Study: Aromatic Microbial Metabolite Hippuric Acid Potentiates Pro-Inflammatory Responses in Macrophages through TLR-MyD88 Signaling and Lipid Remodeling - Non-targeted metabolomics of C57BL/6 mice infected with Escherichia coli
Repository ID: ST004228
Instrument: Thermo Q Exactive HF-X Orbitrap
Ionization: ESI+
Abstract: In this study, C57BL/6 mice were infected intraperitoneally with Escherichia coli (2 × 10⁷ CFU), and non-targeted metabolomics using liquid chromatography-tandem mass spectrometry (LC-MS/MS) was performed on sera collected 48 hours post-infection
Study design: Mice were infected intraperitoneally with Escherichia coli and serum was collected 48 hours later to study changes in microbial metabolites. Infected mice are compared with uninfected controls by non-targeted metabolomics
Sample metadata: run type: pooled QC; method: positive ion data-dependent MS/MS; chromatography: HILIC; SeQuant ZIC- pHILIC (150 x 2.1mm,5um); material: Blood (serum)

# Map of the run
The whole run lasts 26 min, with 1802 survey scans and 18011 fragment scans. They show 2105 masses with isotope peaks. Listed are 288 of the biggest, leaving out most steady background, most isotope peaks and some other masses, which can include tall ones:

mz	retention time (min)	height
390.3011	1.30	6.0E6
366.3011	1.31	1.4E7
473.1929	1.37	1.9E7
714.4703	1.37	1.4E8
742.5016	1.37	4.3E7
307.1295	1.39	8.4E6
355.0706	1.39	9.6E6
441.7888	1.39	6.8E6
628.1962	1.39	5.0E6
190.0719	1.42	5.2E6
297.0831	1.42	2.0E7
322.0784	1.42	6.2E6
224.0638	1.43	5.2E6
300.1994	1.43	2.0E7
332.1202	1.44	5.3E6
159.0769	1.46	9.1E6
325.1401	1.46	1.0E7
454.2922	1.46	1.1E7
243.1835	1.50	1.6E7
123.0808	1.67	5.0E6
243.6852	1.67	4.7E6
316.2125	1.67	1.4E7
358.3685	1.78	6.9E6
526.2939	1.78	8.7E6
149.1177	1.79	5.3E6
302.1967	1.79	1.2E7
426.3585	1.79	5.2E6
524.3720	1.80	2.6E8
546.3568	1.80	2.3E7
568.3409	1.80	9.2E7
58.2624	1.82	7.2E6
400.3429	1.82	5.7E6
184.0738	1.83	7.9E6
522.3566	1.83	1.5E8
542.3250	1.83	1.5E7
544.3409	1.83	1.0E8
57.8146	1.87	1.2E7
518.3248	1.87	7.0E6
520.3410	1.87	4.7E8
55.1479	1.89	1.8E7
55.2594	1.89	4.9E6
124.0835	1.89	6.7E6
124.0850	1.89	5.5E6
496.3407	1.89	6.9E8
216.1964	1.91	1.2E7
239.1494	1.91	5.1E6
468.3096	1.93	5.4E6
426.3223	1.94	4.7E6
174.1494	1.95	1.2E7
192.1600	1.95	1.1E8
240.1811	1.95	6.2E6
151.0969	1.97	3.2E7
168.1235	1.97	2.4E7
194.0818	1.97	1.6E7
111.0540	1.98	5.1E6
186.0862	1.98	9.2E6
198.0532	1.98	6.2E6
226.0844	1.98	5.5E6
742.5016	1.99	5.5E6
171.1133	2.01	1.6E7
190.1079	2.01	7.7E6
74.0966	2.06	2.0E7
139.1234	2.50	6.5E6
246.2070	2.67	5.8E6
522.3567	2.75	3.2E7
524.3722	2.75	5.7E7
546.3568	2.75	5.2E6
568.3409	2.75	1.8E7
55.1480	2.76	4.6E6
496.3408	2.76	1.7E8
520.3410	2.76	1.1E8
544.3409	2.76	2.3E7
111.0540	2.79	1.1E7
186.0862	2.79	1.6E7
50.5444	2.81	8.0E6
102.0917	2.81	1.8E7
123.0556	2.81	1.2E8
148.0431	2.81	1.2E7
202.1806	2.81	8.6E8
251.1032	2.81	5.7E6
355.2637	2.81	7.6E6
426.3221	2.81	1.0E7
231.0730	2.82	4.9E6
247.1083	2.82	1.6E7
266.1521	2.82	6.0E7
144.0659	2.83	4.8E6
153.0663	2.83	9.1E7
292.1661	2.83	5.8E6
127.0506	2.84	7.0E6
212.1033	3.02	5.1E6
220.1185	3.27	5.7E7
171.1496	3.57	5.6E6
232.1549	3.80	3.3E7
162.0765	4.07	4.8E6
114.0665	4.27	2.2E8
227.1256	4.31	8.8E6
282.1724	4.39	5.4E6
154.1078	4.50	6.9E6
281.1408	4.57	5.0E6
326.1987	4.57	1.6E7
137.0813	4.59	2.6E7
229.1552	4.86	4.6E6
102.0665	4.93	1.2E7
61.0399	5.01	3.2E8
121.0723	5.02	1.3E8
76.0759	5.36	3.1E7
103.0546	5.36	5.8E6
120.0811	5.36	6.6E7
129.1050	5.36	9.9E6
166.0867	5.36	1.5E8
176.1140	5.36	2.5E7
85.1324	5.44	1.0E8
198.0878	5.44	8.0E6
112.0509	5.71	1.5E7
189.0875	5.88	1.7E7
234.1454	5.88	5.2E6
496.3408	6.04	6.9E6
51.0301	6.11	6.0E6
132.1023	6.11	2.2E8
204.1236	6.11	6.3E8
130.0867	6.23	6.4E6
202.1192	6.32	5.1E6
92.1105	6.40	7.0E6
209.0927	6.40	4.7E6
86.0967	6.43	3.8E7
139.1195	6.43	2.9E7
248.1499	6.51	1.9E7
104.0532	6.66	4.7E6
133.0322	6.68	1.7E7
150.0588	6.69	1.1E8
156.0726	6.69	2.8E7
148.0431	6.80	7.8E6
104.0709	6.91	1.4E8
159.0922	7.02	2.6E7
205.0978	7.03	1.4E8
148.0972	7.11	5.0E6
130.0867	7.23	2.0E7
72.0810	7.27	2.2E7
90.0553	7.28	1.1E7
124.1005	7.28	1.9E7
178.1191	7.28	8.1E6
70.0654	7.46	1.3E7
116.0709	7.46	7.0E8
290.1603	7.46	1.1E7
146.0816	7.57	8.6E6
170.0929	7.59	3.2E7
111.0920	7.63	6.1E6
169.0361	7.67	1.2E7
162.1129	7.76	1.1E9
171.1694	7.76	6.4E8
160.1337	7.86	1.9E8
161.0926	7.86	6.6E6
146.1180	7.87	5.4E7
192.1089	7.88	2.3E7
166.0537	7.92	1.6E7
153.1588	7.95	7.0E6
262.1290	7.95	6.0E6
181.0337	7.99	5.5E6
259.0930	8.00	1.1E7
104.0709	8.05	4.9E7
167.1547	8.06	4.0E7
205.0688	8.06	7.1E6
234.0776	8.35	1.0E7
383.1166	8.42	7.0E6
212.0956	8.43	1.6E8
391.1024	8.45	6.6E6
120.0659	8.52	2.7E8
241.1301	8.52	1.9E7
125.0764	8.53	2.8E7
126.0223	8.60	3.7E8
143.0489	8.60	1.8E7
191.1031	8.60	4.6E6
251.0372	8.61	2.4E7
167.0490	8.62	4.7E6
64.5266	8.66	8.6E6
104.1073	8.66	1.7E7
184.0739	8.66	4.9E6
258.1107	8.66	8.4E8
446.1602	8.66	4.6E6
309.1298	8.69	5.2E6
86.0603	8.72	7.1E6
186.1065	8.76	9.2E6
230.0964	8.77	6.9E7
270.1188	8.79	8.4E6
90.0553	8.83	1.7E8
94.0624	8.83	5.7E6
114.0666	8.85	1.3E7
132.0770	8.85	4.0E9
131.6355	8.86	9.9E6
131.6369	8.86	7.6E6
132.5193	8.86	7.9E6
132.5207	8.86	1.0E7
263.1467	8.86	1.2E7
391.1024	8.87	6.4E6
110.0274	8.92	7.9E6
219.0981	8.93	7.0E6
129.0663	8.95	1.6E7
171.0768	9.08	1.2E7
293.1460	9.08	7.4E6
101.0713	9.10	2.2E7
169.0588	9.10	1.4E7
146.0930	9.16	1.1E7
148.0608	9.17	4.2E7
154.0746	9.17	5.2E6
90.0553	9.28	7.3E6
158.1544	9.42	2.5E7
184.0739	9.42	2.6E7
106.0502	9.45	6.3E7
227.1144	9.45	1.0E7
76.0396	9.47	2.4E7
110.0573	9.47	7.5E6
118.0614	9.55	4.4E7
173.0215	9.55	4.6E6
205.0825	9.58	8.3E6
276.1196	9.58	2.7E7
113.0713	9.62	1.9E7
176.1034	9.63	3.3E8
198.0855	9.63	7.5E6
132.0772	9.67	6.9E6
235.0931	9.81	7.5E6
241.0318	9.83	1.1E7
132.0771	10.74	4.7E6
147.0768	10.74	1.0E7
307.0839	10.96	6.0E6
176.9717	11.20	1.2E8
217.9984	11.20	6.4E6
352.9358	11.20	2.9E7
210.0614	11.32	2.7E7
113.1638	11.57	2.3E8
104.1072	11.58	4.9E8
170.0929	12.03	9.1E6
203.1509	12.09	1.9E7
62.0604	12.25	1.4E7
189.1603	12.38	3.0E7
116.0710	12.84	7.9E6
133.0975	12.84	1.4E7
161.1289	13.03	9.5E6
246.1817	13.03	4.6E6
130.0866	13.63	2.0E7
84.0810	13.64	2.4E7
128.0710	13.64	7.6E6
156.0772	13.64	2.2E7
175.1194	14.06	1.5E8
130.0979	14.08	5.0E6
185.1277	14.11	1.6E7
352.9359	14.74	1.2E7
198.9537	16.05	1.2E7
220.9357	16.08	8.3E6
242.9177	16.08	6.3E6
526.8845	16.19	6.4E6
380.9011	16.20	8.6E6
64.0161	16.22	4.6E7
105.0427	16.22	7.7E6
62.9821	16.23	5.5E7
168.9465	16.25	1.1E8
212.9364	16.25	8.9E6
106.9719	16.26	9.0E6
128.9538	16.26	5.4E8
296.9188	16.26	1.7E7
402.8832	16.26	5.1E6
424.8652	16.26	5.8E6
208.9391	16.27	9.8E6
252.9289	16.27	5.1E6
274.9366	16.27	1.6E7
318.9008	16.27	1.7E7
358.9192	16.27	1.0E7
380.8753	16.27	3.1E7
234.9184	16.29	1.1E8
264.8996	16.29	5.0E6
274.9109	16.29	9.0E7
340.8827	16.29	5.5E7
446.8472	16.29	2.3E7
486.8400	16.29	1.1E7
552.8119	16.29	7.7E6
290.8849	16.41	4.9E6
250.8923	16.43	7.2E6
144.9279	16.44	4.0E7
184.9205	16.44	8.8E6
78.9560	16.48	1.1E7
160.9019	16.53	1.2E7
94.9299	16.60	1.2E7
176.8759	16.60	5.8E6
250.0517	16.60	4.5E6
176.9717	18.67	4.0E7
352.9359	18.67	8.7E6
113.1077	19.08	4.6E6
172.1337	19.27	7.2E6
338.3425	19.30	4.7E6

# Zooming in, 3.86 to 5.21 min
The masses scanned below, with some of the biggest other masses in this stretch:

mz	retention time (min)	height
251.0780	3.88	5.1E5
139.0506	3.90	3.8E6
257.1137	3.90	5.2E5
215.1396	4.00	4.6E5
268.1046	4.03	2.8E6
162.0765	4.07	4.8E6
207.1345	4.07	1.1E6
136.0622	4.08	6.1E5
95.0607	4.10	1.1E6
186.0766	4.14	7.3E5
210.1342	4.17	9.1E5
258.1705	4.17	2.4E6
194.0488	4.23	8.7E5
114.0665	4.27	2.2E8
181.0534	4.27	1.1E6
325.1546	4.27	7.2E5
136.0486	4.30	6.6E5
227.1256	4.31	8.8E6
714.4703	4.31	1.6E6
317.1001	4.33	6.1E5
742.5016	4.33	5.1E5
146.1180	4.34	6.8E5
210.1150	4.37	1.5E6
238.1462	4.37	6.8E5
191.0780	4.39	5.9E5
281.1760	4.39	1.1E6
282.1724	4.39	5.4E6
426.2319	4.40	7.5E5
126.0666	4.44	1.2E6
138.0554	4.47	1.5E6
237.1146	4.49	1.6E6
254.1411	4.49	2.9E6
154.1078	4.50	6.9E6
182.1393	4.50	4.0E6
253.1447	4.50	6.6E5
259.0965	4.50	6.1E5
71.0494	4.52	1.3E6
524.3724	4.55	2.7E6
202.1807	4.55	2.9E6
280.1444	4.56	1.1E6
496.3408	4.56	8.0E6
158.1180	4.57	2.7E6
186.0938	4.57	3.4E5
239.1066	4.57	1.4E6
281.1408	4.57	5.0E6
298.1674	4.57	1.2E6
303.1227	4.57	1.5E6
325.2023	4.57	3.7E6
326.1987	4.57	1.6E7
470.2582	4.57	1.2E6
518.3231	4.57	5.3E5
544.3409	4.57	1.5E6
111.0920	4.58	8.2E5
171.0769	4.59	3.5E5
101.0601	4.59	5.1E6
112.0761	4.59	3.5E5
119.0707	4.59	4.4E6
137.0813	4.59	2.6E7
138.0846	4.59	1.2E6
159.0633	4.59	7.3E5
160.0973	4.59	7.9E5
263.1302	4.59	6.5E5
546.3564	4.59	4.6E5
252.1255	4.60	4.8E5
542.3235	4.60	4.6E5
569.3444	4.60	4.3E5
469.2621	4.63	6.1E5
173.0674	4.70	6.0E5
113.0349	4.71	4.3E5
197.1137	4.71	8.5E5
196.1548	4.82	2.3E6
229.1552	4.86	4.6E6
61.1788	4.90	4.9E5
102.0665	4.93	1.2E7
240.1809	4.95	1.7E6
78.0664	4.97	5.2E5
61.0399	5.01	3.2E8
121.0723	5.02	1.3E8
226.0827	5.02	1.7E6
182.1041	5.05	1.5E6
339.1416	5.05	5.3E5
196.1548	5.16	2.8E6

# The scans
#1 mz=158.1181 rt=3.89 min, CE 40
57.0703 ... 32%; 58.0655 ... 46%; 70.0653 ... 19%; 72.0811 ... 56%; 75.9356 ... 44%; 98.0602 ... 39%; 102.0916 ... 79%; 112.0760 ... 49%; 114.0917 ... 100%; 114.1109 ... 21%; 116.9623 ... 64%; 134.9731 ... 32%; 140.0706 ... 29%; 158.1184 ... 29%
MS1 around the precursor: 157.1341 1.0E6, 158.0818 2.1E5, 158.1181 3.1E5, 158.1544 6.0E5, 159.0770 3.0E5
Ion formula C8H16NO2+; adduct and structure open. Confidence 0.98.
Assigned peaks:
57.0703: C4H9+
58.0655: C3H8N+
70.0653: C4H8N+ (loss of C4H8O2)
72.0811: C4H10N+ (loss of C4H6O2)
98.0602: C5H8NO+ (loss of C3H8O)
102.0916: C5H12NO+ (loss of C3H4O)
112.0760: C6H10NO+ (loss of C2H6O)
114.0917: C6H12NO+ (loss of C2H4O)
158.1184: precursor

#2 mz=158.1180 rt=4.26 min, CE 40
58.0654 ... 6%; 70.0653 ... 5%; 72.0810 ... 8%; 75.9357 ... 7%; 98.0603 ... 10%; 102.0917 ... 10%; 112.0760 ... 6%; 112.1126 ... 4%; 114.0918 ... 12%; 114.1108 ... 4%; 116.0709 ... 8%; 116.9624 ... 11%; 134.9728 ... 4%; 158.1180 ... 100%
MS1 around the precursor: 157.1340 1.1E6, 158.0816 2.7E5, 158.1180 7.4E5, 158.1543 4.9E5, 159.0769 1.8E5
Ion formula C8H16NO2+; adduct and structure open. Confidence 0.98.
Assigned peaks:
58.0654: C3H8N+
70.0653: C4H8N+ (loss of C4H8O2)
72.0810: C4H10N+ (loss of C4H6O2)
98.0603: C5H8NO+ (loss of C3H8O)
102.0917: C5H12NO+ (loss of C3H4O)
112.0760: C6H10NO+ (loss of C2H6O)
112.1126: C7H14N+ (loss of CH2O2)
114.0918: C6H12NO+ (loss of C2H4O)
116.0709: C5H10NO2+ (loss of C3H6)
158.1180: precursor

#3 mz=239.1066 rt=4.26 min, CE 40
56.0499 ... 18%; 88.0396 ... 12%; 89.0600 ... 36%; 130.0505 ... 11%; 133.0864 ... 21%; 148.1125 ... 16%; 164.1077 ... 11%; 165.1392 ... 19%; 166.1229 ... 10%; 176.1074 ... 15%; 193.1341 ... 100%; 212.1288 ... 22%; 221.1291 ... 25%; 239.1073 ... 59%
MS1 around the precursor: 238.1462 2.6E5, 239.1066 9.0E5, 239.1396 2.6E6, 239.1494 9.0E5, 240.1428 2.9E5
Ion formula C8H19N2O4S+; adduct and structure open. The spectrum may be mixed.

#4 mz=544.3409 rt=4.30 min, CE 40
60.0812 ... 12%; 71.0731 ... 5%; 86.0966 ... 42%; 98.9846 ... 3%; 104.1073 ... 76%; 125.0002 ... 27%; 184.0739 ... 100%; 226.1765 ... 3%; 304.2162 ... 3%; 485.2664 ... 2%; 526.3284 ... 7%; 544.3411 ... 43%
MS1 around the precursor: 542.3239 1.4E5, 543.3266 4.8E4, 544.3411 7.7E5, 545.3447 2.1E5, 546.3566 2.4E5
A weak lead: LPC 20:4, C28H50NO7P, [M+H]+. Confidence 0.62.
Assigned peaks:
60.0812: C3H10N+
86.0966: C5H12N+
104.1073: C5H14NO+
125.0002: C2H6O4P+
184.0739: C5H15NO4P+
544.3411: precursor

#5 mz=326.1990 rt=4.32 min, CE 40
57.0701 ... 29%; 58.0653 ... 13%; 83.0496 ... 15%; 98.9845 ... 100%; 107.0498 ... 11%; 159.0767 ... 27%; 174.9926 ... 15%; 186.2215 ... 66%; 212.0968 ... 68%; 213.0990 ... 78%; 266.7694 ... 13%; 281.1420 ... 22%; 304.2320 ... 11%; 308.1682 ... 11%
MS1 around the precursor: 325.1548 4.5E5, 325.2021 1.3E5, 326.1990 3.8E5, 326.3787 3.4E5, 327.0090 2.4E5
Small ions: 107.0498 C7H7O+, 83.0496 C5H7O+, 58.0653 C3H8N+, 57.0701 C4H9+. Formula: undetermined. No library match. The spectrum may be mixed.

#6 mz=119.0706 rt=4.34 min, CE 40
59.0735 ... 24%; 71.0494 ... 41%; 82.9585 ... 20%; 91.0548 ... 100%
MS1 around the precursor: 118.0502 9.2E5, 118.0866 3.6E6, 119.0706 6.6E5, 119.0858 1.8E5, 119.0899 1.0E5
Tentative composition C5H11O3+.

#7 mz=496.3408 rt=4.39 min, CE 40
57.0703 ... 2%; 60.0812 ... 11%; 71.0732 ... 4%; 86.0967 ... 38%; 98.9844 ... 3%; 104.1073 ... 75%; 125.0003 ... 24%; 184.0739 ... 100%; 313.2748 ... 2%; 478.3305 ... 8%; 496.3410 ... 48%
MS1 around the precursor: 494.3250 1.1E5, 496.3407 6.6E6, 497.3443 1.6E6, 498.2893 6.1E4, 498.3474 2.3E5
Fragments are those of a lysophosphatidylcholine. Mass fits LPC 16:0, C24H50NO7P, as [M+H]+.
Assigned peaks:
60.0812: C3H10N+
86.0967: C5H12N+
104.1073: C5H14NO+
125.0003: C2H6O4P+
184.0739: C5H15NO4P+
478.3305: C24H49NO6P+ (loss of H2O)
496.3410: precursor

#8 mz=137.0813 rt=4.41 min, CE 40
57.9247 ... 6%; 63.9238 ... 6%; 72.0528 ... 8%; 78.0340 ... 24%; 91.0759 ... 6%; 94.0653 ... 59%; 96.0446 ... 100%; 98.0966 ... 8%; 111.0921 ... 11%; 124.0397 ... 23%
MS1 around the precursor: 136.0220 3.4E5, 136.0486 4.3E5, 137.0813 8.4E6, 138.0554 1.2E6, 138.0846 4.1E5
Ion formula C5H13O4+; adduct and structure open. This scan alone may not settle the call. Some main peaks are unassigned, so the spectrum may be mixed.

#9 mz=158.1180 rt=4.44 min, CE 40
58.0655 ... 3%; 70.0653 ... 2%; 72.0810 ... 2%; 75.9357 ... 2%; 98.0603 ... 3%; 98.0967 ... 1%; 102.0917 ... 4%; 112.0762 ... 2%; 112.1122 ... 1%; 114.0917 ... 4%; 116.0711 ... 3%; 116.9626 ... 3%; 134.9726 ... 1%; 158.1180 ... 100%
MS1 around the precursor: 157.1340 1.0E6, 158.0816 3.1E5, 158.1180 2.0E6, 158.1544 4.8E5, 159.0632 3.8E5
Ion formula C8H16NO2+; adduct and structure open. Confidence 0.98.
Assigned peaks:
58.0655: C3H8N+
70.0653: C4H8N+ (loss of C4H8O2)
72.0810: C4H10N+ (loss of C4H6O2)
98.0603: C5H8NO+ (loss of C3H8O)
98.0967: C6H12N+ (loss of C2H4O2)
102.0917: C5H12NO+ (loss of C3H4O)
112.0762: C6H10NO+ (loss of C2H6O)
112.1122: C7H14N+ (loss of CH2O2)
114.0917: C6H12NO+ (loss of C2H4O)
116.0711: C5H10NO2+ (loss of C3H6)
158.1180: precursor

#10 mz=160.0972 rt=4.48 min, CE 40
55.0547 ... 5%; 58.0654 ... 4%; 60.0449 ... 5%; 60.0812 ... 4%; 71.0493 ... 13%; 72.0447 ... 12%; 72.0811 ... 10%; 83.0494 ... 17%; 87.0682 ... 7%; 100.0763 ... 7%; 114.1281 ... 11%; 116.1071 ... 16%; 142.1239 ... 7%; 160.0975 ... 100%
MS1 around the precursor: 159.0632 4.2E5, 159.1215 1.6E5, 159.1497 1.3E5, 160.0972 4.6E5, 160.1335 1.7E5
Likely formula C7H13NO3 ([M+H]+, ion C7H14NO3+). Confidence 0.82.
Assigned peaks:
55.0547: C4H7+
58.0654: C3H8N+
60.0449: C2H6NO+
60.0812: C3H10N+
71.0493: C4H7O+ (loss of C3H7NO2)
72.0447: C3H6NO+ (loss of C4H8O2)
72.0811: C4H10N+ (loss of C3H4O3)
83.0494: C5H7O+ (loss of C2H7NO2)
100.0763: C5H10NO+ (loss of C2H4O2)
116.1071: C6H14NO+ (loss of CO2)
160.0975: precursor

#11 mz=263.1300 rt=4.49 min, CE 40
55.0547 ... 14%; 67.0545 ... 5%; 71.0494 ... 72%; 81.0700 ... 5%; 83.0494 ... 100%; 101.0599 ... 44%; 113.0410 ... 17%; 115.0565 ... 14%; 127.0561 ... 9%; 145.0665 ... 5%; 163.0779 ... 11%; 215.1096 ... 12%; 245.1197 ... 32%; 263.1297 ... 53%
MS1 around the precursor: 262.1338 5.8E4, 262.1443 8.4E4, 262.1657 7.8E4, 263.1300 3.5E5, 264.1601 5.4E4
Precursor loses H2O to 245.1197. Small ions: 101.0599 C5H9O2+, 83.0494 C5H7O+, 81.0700 C6H9+, 71.0494 C4H7O+, 55.0547 C4H7+. Formula: undetermined. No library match.

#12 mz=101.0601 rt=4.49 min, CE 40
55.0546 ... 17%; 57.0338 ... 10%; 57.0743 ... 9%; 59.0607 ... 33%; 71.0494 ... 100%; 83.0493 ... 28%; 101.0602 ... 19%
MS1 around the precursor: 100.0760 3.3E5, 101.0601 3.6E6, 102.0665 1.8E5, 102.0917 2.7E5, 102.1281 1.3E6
Ion formula C5H9O2+; adduct and structure open. May be an in-source fragment. Confidence 1.00.
Assigned peaks:
55.0546: C4H7+ (loss of CH2O2)
57.0338: C3H5O+ (loss of C2H4O)
71.0494: C4H7O+ (loss of CH2O)
83.0493: C5H7O+ (loss of H2O)
101.0602: precursor

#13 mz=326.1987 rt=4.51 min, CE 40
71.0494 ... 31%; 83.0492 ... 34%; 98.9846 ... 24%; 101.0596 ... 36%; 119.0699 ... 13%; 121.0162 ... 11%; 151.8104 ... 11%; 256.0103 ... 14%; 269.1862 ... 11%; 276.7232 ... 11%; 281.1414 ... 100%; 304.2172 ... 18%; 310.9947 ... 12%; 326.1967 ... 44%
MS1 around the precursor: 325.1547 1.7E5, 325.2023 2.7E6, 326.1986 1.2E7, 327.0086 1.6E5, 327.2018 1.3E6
Precursor loses C2H7N to 281.1414. Small ions: 101.0596 C5H9O2+, 83.0492 C5H7O+, 71.0494 C4H7O+. Formula: undetermined. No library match.

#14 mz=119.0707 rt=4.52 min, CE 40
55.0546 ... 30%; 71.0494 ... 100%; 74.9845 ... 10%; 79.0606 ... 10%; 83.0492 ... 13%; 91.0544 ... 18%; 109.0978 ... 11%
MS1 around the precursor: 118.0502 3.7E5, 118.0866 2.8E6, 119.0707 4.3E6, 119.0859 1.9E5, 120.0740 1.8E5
Ion formula C5H11O3+; adduct and structure open. May be an in-source fragment. Confidence 1.00.
Assigned peaks:
55.0546: C4H7+ (loss of CH2O2 + H2O)
71.0494: C4H7O+ (loss of CH4O2)
83.0492: C5H7O+ (loss of 2 H2O)

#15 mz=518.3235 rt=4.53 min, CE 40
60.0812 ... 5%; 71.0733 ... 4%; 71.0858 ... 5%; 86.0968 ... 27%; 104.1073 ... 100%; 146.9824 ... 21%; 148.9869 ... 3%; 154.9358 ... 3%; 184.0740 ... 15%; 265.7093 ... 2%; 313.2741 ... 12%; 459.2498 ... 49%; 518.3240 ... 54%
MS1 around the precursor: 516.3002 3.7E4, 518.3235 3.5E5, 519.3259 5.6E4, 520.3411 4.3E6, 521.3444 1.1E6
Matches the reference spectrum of LPC 16:0: C24H50NO7P, ion [M+Na]+. Compound class: lysophosphatidylcholine.
Assigned peaks:
86.0968: C5H12N+
104.1073: C5H14NO+
146.9824: C2H5NaO4P+
313.2741: C19H37O3+
459.2498: C21H41NaO7P+ (loss of C3H9N)
518.3240: precursor

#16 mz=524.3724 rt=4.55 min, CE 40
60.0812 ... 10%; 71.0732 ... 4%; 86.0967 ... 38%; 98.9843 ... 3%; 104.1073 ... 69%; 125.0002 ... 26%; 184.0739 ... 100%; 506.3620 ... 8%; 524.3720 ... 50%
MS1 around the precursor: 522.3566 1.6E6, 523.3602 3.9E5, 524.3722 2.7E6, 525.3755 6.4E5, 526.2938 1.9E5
[M+H]+ of LPC 18:0, C26H54NO7P (rule-based lipid annotation).
Assigned peaks:
60.0812: C3H10N+
86.0967: C5H12N+
104.1073: C5H14NO+
125.0002: C2H6O4P+
184.0739: C5H15NO4P+
506.3620: C26H53NO6P+ (loss of H2O)
524.3720: precursor

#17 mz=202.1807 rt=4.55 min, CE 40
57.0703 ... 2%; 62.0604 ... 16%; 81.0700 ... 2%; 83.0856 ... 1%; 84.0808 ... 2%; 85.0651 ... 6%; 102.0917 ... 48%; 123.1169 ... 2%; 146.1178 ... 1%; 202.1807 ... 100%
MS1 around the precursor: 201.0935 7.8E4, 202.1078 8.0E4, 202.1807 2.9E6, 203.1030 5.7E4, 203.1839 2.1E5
Putatively 4-Hydroxy-1-(2-hydroxyethyl)-2,2,6,6-tetramethylpiperidine (C11H23NO2, [M+H]+): CC1(C)CC(O)CC(C)(C)N1CCO.
Assigned peaks:
62.0604: C2H8NO+
81.0700: C6H9+
83.0856: C6H11+
84.0808: C5H10N+ tetrahydropyridinium (piperidine type)
85.0651: C5H9O+
102.0917: C5H12NO+
123.1169: C9H15+
146.1178: C7H16NO2+ (loss of C4H8)
202.1807: precursor

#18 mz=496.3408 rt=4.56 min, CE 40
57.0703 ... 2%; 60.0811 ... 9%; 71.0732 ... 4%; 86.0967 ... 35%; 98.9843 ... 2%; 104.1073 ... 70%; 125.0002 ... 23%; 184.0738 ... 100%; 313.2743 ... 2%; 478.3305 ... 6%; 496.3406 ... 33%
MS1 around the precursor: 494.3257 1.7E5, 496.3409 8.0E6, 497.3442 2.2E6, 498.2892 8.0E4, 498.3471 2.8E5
Fragments are those of a lysophosphatidylcholine. Mass fits LPC 16:0, C24H50NO7P, as [M+H]+.
Assigned peaks:
60.0811: C3H10N+
86.0967: C5H12N+
104.1073: C5H14NO+
125.0002: C2H6O4P+
184.0738: C5H15NO4P+
478.3305: C24H49NO6P+ (loss of H2O)
496.3406: precursor

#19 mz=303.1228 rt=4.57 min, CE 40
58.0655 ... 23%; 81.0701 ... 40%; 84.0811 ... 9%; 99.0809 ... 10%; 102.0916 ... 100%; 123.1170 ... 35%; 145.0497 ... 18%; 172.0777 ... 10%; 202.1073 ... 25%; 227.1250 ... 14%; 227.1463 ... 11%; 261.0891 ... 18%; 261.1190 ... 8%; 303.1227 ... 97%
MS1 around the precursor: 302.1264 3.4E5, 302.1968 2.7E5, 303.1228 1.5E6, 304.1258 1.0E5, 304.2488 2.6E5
Small ions: 123.1170 C9H15+, 102.0916 C5H12NO+, 99.0809 C6H11O+, 84.0811 C5H10N+, 81.0701 C6H9+, 58.0655 C3H8N+. Formula: undetermined. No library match.

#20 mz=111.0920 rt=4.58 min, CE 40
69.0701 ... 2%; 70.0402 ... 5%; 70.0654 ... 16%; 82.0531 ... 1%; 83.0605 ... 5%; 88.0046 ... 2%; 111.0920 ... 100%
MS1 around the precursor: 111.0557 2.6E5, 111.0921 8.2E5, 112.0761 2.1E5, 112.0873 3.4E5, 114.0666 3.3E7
Ion formula C6H11N2+; adduct and structure open. Confidence 0.99.
Assigned peaks:
69.0701: C5H9+ (loss of CH2N2)
70.0654: C4H8N+ (loss of C2H3N)
83.0605: C4H7N2+ (loss of C2H4)
111.0920: precursor

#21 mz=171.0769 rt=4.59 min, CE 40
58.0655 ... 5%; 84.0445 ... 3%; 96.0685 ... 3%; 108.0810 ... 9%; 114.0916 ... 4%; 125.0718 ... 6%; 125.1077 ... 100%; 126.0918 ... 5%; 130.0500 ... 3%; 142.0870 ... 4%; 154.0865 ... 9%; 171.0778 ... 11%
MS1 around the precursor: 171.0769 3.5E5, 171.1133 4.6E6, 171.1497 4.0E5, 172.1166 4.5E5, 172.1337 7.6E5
Tentative composition C7H11N2O3+. The spectrum may be mixed.

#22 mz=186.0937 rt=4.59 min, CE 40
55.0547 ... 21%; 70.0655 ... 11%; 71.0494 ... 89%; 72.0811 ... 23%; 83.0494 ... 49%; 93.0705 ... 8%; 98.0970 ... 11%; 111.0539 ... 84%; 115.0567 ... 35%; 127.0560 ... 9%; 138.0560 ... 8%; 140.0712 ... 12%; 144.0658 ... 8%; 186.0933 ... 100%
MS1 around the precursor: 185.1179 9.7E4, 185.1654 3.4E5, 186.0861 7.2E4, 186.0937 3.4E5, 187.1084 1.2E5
Small ions: 98.0970 C6H12N+, 93.0705 C7H9+, 83.0494 C5H7O+, 72.0811 C4H10N+, 71.0494 C4H7O+, 70.0655 C4H8N+, 55.0547 C4H7+. Formula: undetermined. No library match. The spectrum may be mixed.

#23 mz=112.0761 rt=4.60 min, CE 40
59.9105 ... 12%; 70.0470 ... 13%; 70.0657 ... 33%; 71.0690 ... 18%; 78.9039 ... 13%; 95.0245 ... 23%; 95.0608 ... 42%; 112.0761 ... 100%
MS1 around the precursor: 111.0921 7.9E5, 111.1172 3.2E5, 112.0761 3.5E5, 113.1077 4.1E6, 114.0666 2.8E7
Likely formula C6H9NO ([M+H]+, ion C6H10NO+). The spectrum may be mixed.

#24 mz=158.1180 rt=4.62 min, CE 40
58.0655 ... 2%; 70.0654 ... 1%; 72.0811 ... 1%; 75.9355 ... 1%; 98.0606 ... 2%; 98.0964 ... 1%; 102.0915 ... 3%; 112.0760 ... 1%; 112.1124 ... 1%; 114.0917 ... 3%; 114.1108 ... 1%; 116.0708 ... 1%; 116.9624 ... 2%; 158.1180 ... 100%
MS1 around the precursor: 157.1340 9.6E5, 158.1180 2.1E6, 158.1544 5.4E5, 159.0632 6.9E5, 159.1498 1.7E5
Ion formula C8H16NO2+; adduct and structure open. Confidence 0.98.
Assigned peaks:
58.0655: C3H8N+
70.0654: C4H8N+ (loss of C4H8O2)
72.0811: C4H10N+ (loss of C4H6O2)
98.0606: C5H8NO+ (loss of C3H8O)
98.0964: C6H12N+ (loss of C2H4O2)
102.0915: C5H12NO+ (loss of C3H4O)
112.0760: C6H10NO+ (loss of C2H6O)
112.1124: C7H14N+ (loss of CH2O2)
114.0917: C6H12NO+ (loss of C2H4O)
116.0708: C5H10NO2+ (loss of C3H6)
158.1180: precursor

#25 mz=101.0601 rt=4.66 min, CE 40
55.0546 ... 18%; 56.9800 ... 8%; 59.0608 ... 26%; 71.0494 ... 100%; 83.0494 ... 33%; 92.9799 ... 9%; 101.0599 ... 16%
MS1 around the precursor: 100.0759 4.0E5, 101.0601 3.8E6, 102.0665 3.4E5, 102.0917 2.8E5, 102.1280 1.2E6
Ion formula C5H9O2+; adduct and structure open. May be an in-source fragment. Confidence 1.00.
Assigned peaks:
55.0546: C4H7+ (loss of CH2O2)
71.0494: C4H7O+ (loss of CH2O)
83.0494: C5H7O+ (loss of H2O)
101.0599: precursor

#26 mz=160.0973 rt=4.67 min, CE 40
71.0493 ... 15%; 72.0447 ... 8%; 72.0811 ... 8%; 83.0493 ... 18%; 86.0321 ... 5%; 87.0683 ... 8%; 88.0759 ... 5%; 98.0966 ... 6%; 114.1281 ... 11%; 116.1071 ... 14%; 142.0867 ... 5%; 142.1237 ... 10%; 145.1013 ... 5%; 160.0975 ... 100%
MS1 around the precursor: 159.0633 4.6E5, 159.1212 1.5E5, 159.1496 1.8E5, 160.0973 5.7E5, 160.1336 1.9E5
Likely formula C7H13NO3 ([M+H]+, ion C7H14NO3+). Confidence 0.82.
Assigned peaks:
71.0493: C4H7O+ (loss of C3H7NO2)
72.0447: C3H6NO+ (loss of C4H8O2)
72.0811: C4H10N+ (loss of C3H4O3)
83.0493: C5H7O+ (loss of C2H7NO2)
88.0759: C4H10NO+ (loss of C3H4O2)
98.0966: C6H12N+ (loss of CH2O3)
116.1071: C6H14NO+ (loss of CO2)
142.0867: C7H12NO2+ (loss of H2O)
160.0975: precursor

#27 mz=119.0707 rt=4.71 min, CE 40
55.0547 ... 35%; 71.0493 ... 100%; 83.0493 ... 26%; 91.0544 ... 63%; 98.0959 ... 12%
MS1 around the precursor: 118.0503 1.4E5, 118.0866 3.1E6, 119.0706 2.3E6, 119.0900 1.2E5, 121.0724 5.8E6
Ion formula C5H11O3+; adduct and structure open. May be an in-source fragment. Confidence 1.00.
Assigned peaks:
55.0547: C4H7+ (loss of CH2O2 + H2O)
71.0493: C4H7O+ (loss of CH4O2)
83.0493: C5H7O+ (loss of 2 H2O)

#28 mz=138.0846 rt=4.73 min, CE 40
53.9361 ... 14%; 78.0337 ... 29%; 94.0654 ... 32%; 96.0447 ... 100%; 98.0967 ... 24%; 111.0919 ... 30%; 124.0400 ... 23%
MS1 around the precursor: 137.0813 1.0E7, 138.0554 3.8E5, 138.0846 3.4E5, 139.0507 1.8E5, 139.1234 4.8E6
Tentative composition C5H13O4+. The selected precursor is its M+1 isotope peak. The spectrum may be mixed.

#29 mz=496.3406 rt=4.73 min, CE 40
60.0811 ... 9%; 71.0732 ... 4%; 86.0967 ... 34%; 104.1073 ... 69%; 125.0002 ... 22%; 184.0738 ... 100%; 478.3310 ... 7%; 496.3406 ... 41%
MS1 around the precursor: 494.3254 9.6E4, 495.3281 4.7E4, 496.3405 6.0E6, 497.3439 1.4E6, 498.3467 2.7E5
Fragments are those of a lysophosphatidylcholine. Mass fits LPC 16:0, C24H50NO7P, as [M+H]+.
Assigned peaks:
60.0811: C3H10N+
86.0967: C5H12N+
104.1073: C5H14NO+
125.0002: C2H6O4P+
184.0738: C5H15NO4P+
478.3310: C24H49NO6P+ (loss of H2O)
496.3406: precursor

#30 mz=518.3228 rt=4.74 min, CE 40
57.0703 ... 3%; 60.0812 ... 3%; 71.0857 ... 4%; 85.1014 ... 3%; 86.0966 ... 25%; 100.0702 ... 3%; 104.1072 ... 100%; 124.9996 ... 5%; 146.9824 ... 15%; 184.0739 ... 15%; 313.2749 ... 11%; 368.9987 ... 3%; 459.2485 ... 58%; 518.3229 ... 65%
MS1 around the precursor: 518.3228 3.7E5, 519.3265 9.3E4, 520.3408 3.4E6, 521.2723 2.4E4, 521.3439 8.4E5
Lipid LPC 16:0 (C24H50NO7P, [M+Na]+), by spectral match. Class: lysophosphatidylcholine.
Assigned peaks:
57.0703: C4H9+
60.0812: C3H10N+
71.0857: C5H11+
86.0966: C5H12N+
104.1072: C5H14NO+
146.9824: C2H5NaO4P+
313.2749: C19H37O3+
459.2485: C21H41NaO7P+ (loss of C3H9N)
518.3229: precursor

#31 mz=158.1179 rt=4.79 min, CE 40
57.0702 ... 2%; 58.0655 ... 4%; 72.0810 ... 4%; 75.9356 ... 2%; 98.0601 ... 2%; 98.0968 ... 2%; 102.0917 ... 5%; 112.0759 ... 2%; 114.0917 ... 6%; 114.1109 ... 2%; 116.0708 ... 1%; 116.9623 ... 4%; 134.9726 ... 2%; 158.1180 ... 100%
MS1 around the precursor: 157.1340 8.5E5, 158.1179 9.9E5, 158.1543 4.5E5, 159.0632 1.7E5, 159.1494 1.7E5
Ion formula C8H16NO2+; adduct and structure open. Confidence 0.98.
Assigned peaks:
57.0702: C4H9+
58.0655: C3H8N+
72.0810: C4H10N+ (loss of C4H6O2)
98.0601: C5H8NO+ (loss of C3H8O)
98.0968: C6H12N+ (loss of C2H4O2)
102.0917: C5H12NO+ (loss of C3H4O)
112.0759: C6H10NO+ (loss of C2H6O)
114.0917: C6H12NO+ (loss of C2H4O)
116.0708: C5H10NO2+ (loss of C3H6)
158.1180: precursor

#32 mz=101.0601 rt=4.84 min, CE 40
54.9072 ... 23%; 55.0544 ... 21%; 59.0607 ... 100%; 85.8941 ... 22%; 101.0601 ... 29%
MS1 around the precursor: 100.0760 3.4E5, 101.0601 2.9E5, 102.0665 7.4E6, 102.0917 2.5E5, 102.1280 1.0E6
Tentative composition C5H9O2+.

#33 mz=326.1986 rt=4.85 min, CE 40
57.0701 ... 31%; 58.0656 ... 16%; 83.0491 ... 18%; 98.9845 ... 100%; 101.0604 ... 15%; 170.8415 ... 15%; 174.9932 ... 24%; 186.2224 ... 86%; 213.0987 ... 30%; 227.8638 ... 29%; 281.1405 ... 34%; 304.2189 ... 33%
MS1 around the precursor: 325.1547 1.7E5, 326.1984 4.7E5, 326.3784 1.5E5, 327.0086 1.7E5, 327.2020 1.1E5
Precursor loses C2H7N to 281.1405. Small ions: 101.0604 C5H9O2+, 83.0491 C5H7O+, 58.0656 C3H8N+, 57.0701 C4H9+. Formula: undetermined. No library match.

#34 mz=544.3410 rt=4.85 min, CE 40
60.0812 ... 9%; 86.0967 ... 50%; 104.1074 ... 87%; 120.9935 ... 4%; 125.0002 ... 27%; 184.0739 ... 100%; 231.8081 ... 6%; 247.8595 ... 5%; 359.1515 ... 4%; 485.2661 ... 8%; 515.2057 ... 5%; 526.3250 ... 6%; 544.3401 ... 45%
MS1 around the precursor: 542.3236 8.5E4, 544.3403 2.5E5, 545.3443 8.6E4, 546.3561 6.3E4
A weak lead: LPC 20:4, C28H50NO7P, [M+H]+. Confidence 0.62.
Assigned peaks:
60.0812: C3H10N+
86.0967: C5H12N+
104.1074: C5H14NO+
125.0002: C2H6O4P+
184.0739: C5H15NO4P+
485.2661: C25H42O7P+ (loss of C3H9N)
544.3401: precursor

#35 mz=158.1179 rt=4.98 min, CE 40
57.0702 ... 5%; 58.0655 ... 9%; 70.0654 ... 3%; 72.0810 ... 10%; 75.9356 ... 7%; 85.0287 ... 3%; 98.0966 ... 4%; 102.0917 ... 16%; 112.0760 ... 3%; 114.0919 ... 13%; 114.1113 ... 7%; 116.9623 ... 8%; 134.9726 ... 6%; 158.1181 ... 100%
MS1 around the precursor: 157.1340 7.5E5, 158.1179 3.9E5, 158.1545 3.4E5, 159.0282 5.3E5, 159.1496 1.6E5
Ion formula C8H16NO2+; adduct and structure open. Confidence 0.98.
Assigned peaks:
57.0702: C4H9+
58.0655: C3H8N+
70.0654: C4H8N+ (loss of C4H8O2)
72.0810: C4H10N+ (loss of C4H6O2)
85.0287: C4H5O2+ (loss of C4H11N)
98.0966: C6H12N+ (loss of C2H4O2)
102.0917: C5H12NO+ (loss of C3H4O)
112.0760: C6H10NO+ (loss of C2H6O)
114.0919: C6H12NO+ (loss of C2H4O)
158.1181: precursor

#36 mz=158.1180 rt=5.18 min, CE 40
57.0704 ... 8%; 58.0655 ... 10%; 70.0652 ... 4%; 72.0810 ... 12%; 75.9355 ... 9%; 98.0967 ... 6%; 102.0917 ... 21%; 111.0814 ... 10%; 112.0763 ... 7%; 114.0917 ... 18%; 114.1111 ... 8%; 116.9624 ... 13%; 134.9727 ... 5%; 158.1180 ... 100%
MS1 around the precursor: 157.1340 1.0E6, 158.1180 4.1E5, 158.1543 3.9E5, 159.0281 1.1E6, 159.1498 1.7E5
Ion formula C8H16NO2+; adduct and structure open. Confidence 0.98.
Assigned peaks:
57.0704: C4H9+
58.0655: C3H8N+
70.0652: C4H8N+ (loss of C4H8O2)
72.0810: C4H10N+ (loss of C4H6O2)
98.0967: C6H12N+ (loss of C2H4O2)
102.0917: C5H12NO+ (loss of C3H4O)
111.0814: C7H11O+ (loss of CH5NO)
112.0763: C6H10NO+ (loss of C2H6O)
114.0917: C6H12NO+ (loss of C2H4O)
158.1180: precursor

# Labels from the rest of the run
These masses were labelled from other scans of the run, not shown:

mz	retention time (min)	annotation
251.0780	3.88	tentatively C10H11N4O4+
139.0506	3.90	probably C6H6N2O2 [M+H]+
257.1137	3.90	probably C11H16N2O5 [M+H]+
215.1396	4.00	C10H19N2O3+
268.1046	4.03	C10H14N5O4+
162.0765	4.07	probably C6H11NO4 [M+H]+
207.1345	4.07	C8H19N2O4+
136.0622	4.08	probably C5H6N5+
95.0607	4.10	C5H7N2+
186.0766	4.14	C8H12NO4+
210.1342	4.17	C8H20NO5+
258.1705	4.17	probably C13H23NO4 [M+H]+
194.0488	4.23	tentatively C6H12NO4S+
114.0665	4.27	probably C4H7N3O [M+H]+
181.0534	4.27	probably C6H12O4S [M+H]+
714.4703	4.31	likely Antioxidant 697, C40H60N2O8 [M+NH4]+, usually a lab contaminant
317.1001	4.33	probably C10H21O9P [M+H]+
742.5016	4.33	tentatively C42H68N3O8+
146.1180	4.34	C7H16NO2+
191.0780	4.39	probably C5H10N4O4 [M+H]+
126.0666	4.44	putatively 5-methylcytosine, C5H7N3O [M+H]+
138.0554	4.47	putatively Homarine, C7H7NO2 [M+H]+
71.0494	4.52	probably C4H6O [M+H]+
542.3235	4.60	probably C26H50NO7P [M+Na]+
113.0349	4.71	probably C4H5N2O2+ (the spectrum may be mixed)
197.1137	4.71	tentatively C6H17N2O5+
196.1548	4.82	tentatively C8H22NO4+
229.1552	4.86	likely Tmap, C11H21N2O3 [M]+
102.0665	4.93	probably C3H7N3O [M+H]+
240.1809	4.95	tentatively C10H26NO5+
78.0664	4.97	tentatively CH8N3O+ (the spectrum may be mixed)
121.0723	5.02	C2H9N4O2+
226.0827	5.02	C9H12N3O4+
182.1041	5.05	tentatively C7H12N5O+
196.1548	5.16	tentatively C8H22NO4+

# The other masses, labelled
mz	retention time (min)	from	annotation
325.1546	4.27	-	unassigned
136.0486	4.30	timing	probably [M+Na]+ of the molecule that gives 114.0665 (C4H7N3O)
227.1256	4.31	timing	probably [2M+H]+ of the molecule that gives 114.0665 (C4H7N3O)
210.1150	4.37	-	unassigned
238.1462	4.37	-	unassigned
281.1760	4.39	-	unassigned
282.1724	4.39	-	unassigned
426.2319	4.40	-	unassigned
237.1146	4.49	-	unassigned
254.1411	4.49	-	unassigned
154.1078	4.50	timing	probably [M+NH4]+ of the molecule that gives 137.0813 (C5H12O4)
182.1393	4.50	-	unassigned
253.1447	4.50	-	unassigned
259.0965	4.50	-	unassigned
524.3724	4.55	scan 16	LPC 18:0, C26H54NO7P [M+H]+
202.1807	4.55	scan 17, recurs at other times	putatively 4-Hydroxy-1-(2-hydroxyethyl)-2,2,6,6-tetramethylpiperidine, C11H23NO2 [M+H]+, usually a lab contaminant (perhaps background, or a peak's tail)
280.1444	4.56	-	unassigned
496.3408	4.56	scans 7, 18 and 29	LPC 16:0, C24H50NO7P [M+H]+
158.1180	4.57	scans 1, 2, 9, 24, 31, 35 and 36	C8H16NO2+
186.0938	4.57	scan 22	unassigned
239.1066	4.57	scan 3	probably C8H19N2O4S+ (the spectrum may be mixed)
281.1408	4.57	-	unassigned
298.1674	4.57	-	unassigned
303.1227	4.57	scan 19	unassigned
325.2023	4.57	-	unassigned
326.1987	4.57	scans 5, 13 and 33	unassigned
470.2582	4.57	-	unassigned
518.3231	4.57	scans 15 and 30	putatively LPC 16:0, C24H50NO7P [M+Na]+
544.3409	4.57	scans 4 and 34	tentatively LPC 20:4, C28H50NO7P [M+H]+
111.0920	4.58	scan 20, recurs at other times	C6H11N2+ (perhaps background, or a peak's tail)
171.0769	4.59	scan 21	tentatively C7H11N2O3+ (the spectrum may be mixed)
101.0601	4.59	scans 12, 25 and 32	C5H9O2+
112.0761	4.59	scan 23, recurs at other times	probably C6H9NO [M+H]+ (the spectrum may be mixed) (perhaps background, or a peak's tail)
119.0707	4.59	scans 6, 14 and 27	tentatively C5H11O3+
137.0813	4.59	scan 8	probably C5H13O4+ (the spectrum may be mixed), which with 159.0633 and 154.1078 fits [M+H]+ of C5H12O4
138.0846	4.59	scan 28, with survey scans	probably an isotope peak of 137.0813
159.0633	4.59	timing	probably [M+Na]+ of the molecule that gives 137.0813 (C5H12O4)
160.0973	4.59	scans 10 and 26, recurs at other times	probably C7H13NO3 [M+H]+ (perhaps background, or a peak's tail)
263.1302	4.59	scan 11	unassigned
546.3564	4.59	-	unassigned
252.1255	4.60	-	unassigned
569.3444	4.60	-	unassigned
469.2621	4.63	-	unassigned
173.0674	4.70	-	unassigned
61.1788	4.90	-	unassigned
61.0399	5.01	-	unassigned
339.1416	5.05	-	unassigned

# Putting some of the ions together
- At 4.27 min, 3 masses probably come from one molecule, C4H7N3O: 114.0665 [M+H]+, 136.0486 [M+Na]+ and 227.1256 [2M+H]+.
- At 4.59 min, 3 masses probably come from one molecule, C5H12O4: 137.0813 [M+H]+, 159.0633 [M+Na]+ and 154.1078 [M+NH4]+.